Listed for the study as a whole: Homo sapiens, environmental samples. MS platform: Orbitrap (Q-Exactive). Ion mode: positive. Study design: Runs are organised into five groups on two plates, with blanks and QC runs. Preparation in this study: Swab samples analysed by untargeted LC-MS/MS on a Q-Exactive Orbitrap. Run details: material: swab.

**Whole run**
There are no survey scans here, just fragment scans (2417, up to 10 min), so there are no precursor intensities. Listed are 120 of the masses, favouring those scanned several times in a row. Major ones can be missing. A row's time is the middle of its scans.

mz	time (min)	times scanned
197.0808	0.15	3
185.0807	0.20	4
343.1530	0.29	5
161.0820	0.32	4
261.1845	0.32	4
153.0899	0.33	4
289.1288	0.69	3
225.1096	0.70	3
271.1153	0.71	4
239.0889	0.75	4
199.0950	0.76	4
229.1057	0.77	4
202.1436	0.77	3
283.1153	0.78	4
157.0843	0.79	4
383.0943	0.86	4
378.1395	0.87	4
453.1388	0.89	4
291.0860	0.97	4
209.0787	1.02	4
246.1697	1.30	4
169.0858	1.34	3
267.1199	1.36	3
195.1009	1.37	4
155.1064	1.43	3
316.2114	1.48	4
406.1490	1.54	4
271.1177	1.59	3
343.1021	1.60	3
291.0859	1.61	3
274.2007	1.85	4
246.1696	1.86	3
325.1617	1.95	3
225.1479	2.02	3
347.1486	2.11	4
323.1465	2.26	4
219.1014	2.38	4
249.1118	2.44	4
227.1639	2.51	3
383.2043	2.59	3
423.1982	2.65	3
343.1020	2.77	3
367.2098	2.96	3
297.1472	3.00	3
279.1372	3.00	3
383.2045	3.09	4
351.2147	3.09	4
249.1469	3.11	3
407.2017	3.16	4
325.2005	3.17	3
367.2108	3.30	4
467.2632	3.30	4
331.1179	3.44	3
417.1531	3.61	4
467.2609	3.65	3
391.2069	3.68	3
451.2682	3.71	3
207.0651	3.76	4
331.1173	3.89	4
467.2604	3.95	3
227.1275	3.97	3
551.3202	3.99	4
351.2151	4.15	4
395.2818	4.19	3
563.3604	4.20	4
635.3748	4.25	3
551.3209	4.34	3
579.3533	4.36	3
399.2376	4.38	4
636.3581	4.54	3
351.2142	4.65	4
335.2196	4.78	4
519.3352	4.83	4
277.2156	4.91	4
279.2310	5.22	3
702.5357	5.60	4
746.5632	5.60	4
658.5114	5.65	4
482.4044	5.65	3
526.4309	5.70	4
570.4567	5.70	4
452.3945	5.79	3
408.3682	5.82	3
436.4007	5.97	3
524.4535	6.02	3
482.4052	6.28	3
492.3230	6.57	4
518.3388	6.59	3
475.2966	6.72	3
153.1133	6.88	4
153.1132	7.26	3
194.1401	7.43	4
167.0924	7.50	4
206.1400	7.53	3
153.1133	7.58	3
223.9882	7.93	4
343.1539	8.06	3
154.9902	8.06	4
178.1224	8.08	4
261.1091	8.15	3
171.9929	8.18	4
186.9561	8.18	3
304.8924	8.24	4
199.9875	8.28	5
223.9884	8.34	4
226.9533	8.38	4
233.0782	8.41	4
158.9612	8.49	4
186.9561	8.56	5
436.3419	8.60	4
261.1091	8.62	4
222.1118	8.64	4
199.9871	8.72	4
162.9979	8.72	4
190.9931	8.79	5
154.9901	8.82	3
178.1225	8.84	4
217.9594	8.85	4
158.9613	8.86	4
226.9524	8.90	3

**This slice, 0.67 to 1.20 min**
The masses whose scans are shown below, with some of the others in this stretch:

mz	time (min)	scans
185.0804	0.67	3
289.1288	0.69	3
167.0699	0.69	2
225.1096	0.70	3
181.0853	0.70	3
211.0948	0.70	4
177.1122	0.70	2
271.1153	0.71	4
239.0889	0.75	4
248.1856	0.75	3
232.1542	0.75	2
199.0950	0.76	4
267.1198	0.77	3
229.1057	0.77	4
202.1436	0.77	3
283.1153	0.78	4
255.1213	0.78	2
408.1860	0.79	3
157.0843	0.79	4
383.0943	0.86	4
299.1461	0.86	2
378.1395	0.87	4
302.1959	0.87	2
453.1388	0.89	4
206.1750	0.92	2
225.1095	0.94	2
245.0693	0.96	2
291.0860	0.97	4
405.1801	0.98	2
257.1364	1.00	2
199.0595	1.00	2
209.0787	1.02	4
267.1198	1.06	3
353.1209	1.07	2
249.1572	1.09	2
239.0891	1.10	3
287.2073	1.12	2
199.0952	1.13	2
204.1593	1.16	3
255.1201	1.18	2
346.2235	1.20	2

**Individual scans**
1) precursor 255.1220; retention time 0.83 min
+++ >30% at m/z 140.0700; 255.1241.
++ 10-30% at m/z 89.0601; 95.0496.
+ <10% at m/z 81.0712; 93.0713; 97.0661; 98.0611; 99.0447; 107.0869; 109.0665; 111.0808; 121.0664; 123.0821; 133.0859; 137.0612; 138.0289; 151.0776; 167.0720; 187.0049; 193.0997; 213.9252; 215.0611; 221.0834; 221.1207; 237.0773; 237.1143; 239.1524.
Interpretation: Best ion formula, uncertain: C13H19O5+. The call may need more than this one scan.

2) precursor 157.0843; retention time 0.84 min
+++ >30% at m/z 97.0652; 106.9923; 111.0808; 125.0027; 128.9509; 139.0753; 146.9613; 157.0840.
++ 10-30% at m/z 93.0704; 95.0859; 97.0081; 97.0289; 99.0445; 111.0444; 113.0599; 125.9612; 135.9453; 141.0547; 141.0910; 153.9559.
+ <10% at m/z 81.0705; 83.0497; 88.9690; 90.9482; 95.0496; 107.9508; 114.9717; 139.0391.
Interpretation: Best ion formula, uncertain: C6H14NaO3+. The call may need more than this one scan. Some main peaks are unassigned, so the spectrum may be mixed.

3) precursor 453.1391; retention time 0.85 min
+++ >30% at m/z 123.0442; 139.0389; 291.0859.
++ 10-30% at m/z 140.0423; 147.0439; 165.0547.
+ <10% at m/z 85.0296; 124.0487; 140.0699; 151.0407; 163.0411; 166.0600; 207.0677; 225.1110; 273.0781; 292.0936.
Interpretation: Losses from the precursor: C6H10O5 to 291.0859. [M+H]+ of C21H24O11; a weak lead is Catechin 7-O-glucopyranoside, OCC1OC(Oc2cc(O)c3c(c2)OC(c2ccc(O)c(O)c2)C(O)C3)C(O)C(O)C1O or something close to it. Estimated probability 0.50. Likely class: Flavonoids.

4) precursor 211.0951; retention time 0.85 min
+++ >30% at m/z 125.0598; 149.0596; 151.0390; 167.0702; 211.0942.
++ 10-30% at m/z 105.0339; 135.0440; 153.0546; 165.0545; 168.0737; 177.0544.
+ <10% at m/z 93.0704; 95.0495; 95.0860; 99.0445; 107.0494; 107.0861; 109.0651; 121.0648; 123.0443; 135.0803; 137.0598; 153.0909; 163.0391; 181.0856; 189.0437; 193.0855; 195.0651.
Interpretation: Losses from the precursor: C2H6O to 165.0545. Best ion formula, uncertain: C11H15O4+. A better scan would help confirm this. Estimated probability 0.75.

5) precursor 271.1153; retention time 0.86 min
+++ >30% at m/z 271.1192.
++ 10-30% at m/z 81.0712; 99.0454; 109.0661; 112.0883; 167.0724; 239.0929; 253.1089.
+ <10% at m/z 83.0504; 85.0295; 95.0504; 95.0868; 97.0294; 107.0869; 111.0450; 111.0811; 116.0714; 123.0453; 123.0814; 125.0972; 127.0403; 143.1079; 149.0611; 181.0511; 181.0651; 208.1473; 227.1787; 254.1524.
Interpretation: Fragments with one fitting formula: 111.0811 C7H11O+. No confident formula. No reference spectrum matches.

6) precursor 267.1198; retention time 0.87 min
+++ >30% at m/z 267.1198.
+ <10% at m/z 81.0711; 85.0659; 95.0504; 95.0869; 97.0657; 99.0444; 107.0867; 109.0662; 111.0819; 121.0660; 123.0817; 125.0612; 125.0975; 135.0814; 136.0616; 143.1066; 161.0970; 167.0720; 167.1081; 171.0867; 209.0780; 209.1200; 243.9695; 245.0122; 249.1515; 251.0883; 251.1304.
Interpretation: C12H20NaO5+; most likely C12H20O5 as [M+Na]+. No structure assigned.

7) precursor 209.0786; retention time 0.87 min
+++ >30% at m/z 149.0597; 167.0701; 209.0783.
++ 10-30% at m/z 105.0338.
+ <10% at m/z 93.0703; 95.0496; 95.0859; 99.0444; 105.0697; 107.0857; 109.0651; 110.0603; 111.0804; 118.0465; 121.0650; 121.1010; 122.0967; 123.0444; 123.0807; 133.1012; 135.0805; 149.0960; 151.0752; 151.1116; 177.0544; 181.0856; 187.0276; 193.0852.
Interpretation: Best ion formula, uncertain: C9H14NaO4+. A better scan would help confirm this. Estimated probability 0.72.

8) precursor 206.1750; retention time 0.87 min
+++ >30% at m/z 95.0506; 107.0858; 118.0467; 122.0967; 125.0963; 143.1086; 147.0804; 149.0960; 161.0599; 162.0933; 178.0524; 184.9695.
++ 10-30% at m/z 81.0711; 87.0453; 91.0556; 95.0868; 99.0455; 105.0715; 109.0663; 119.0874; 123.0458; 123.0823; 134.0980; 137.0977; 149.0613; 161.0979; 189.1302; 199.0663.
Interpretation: Best ion formula, uncertain: C10H24NO3+. Some main peaks are unassigned, so the spectrum may be mixed.

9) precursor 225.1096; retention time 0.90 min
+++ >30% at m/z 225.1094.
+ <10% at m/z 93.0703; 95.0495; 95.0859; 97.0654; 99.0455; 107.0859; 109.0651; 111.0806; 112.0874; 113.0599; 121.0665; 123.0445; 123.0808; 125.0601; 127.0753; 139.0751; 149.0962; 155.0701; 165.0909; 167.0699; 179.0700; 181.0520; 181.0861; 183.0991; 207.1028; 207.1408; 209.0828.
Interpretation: Losses from the precursor: C2H2O to 183.0991. Best ion formula, uncertain: C10H18NaO4+. A better scan would help confirm this.

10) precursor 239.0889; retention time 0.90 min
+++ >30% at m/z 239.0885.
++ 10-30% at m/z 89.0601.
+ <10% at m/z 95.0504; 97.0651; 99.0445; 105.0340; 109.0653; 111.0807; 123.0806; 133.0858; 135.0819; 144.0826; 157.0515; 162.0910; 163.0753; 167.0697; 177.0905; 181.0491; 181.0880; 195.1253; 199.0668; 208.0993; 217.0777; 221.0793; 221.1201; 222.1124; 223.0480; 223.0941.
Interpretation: Losses from the precursor: H2O to 221.0793. Best ion formula, uncertain: C10H16NaO5+. A better scan would help confirm this.

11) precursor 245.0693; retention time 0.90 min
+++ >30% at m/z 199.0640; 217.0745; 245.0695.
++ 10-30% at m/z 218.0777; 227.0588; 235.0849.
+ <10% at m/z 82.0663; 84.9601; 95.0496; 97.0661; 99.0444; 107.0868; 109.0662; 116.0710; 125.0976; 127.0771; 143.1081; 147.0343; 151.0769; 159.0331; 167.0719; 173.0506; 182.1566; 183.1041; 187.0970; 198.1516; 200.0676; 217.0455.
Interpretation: Likely metal adduct ion. A better scan would help confirm this. Estimated probability 0.83.

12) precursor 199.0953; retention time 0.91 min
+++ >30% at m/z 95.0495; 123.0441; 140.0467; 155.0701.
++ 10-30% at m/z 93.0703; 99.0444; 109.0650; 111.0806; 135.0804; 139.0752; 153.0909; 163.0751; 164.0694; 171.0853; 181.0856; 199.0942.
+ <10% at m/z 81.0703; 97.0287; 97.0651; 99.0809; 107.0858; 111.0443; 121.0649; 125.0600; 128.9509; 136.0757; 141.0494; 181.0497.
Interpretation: Losses from the precursor: H2O to 181.0856, 2 H2O to 163.0751, C2H4O2 to 139.0752. C10H15O4+; most likely C10H14O4 as [M+H]+. No structure assigned. A better scan would help confirm this. Estimated probability 0.74.

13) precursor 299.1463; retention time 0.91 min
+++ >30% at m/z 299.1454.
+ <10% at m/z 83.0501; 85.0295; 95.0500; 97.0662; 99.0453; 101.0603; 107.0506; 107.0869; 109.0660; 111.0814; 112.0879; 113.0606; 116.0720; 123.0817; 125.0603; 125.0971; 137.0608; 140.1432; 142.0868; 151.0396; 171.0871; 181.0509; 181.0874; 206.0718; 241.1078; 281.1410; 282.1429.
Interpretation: Best ion formula, uncertain: C13H24NaO6+. A better scan would help confirm this.

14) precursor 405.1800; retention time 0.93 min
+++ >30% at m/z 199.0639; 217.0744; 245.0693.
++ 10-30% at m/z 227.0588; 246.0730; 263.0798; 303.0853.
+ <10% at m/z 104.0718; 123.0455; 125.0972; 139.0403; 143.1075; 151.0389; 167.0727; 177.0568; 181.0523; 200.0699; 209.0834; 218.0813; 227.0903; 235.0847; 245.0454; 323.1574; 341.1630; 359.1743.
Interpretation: Formula candidates: C16H29N4O6S+, score 0.15. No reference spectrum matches.

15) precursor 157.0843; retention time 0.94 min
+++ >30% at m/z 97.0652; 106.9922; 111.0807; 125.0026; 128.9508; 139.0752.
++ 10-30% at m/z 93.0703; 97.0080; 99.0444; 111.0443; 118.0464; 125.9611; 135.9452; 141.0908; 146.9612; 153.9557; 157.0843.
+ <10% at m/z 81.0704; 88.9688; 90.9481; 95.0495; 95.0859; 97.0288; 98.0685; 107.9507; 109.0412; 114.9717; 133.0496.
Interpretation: Best ion formula, uncertain: C6H14NaO3+. The call may need more than this one scan. Some main peaks are unassigned, so the spectrum may be mixed.

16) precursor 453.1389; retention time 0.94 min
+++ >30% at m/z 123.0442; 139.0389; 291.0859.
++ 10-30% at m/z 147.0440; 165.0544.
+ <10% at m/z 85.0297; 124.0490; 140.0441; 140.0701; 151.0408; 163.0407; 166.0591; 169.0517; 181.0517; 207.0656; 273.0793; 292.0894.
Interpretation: Losses from the precursor: C6H10O5 to 291.0859. Assigned ions: 291.0859 C15H15O6+, 165.0544 C9H9O3+, 139.0389 C7H7O3+, 123.0442 C7H7O2+. [M+H]+ of C21H24O11; a weak lead is Catechin 7-O-glucopyranoside, OCC1OC(Oc2cc(O)c3c(c2)OC(c2ccc(O)c(O)c2)C(O)C3)C(O)C(O)C1O or something close to it. Estimated probability 0.50. Likely class: Flavonoids.

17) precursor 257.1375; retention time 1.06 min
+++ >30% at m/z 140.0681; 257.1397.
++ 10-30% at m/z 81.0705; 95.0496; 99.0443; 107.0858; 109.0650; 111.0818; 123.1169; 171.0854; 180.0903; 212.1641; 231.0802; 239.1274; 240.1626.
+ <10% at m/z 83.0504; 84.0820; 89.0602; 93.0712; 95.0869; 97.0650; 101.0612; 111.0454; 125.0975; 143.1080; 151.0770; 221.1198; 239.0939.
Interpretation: Losses from the precursor: H2O to 239.1274. Best ion formula, uncertain: C13H21O5+. The call may need more than this one scan.

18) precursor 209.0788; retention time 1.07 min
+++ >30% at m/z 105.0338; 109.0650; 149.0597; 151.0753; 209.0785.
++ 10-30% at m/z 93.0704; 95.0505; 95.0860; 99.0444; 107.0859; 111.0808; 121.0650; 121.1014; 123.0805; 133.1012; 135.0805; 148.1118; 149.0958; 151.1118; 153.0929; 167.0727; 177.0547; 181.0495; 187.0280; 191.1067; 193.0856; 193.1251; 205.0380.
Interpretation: C9H14NaO4+; most likely C9H14O4 as [M+Na]+. No structure assigned. A better scan would help confirm this. Estimated probability 0.80.

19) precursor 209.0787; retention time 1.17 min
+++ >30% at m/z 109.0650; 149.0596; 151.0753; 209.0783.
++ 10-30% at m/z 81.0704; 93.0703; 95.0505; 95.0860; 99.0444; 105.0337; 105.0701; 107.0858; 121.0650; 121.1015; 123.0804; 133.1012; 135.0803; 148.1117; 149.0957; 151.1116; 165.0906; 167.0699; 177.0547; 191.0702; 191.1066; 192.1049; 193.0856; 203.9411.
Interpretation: C9H14NaO4+; most likely C9H14O4 as [M+Na]+. No structure assigned. A better scan would help confirm this. Estimated probability 0.80.

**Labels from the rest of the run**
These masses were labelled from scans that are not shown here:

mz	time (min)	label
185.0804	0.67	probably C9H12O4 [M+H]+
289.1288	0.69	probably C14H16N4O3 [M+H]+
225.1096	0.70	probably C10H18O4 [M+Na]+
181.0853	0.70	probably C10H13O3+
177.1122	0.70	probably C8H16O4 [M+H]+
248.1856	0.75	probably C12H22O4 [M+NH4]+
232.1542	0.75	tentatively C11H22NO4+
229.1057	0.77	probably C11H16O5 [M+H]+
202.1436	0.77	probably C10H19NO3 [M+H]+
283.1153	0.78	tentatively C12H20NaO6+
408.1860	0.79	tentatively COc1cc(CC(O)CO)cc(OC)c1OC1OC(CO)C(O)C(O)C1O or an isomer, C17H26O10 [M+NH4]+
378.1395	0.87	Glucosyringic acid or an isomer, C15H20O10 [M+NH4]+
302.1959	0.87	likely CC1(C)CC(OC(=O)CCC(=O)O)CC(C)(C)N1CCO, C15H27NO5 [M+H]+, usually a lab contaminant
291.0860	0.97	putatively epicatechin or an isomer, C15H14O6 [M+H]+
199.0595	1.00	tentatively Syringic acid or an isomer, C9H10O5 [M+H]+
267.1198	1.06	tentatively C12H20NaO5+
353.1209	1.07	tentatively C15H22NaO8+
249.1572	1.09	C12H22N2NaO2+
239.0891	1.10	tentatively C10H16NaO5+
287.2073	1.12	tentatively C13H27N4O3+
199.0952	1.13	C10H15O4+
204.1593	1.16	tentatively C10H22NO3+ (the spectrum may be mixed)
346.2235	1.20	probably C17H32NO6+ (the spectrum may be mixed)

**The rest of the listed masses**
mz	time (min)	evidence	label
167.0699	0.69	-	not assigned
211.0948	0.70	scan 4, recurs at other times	tentatively C11H15O4+ (perhaps background, or a peak's tail)
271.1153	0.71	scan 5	not assigned
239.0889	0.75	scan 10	tentatively C10H16NaO5+
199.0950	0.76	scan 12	probably C10H14O4 [M+H]+
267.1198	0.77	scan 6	probably C12H20O5 [M+Na]+
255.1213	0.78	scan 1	tentatively C13H19O5+
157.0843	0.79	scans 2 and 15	tentatively C6H14NaO3+ (the spectrum may be mixed)
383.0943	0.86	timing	probably [M+Na]+ of the molecule that gives 378.1395 (Glucosyringic acid or an isomer)
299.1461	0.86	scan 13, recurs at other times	tentatively C13H24NaO6+ (perhaps background, or a peak's tail)
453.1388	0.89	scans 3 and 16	tentatively Catechin 7-O-glucopyranoside or an isomer, C21H24O11 [M+H]+
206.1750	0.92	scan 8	tentatively C10H24NO3+ (the spectrum may be mixed)
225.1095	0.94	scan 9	tentatively C10H18NaO4+
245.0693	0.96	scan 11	probably a metal adduct ion
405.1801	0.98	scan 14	not assigned
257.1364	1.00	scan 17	tentatively C13H21O5+
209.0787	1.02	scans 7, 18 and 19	probably C9H14O4 [M+Na]+
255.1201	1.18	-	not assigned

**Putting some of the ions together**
- At 0.87 min, 2 masses probably come from one molecule, Glucosyringic acid or an isomer (C15H20O10): 378.1395 [M+NH4]+ and 383.0943 [M+Na]+.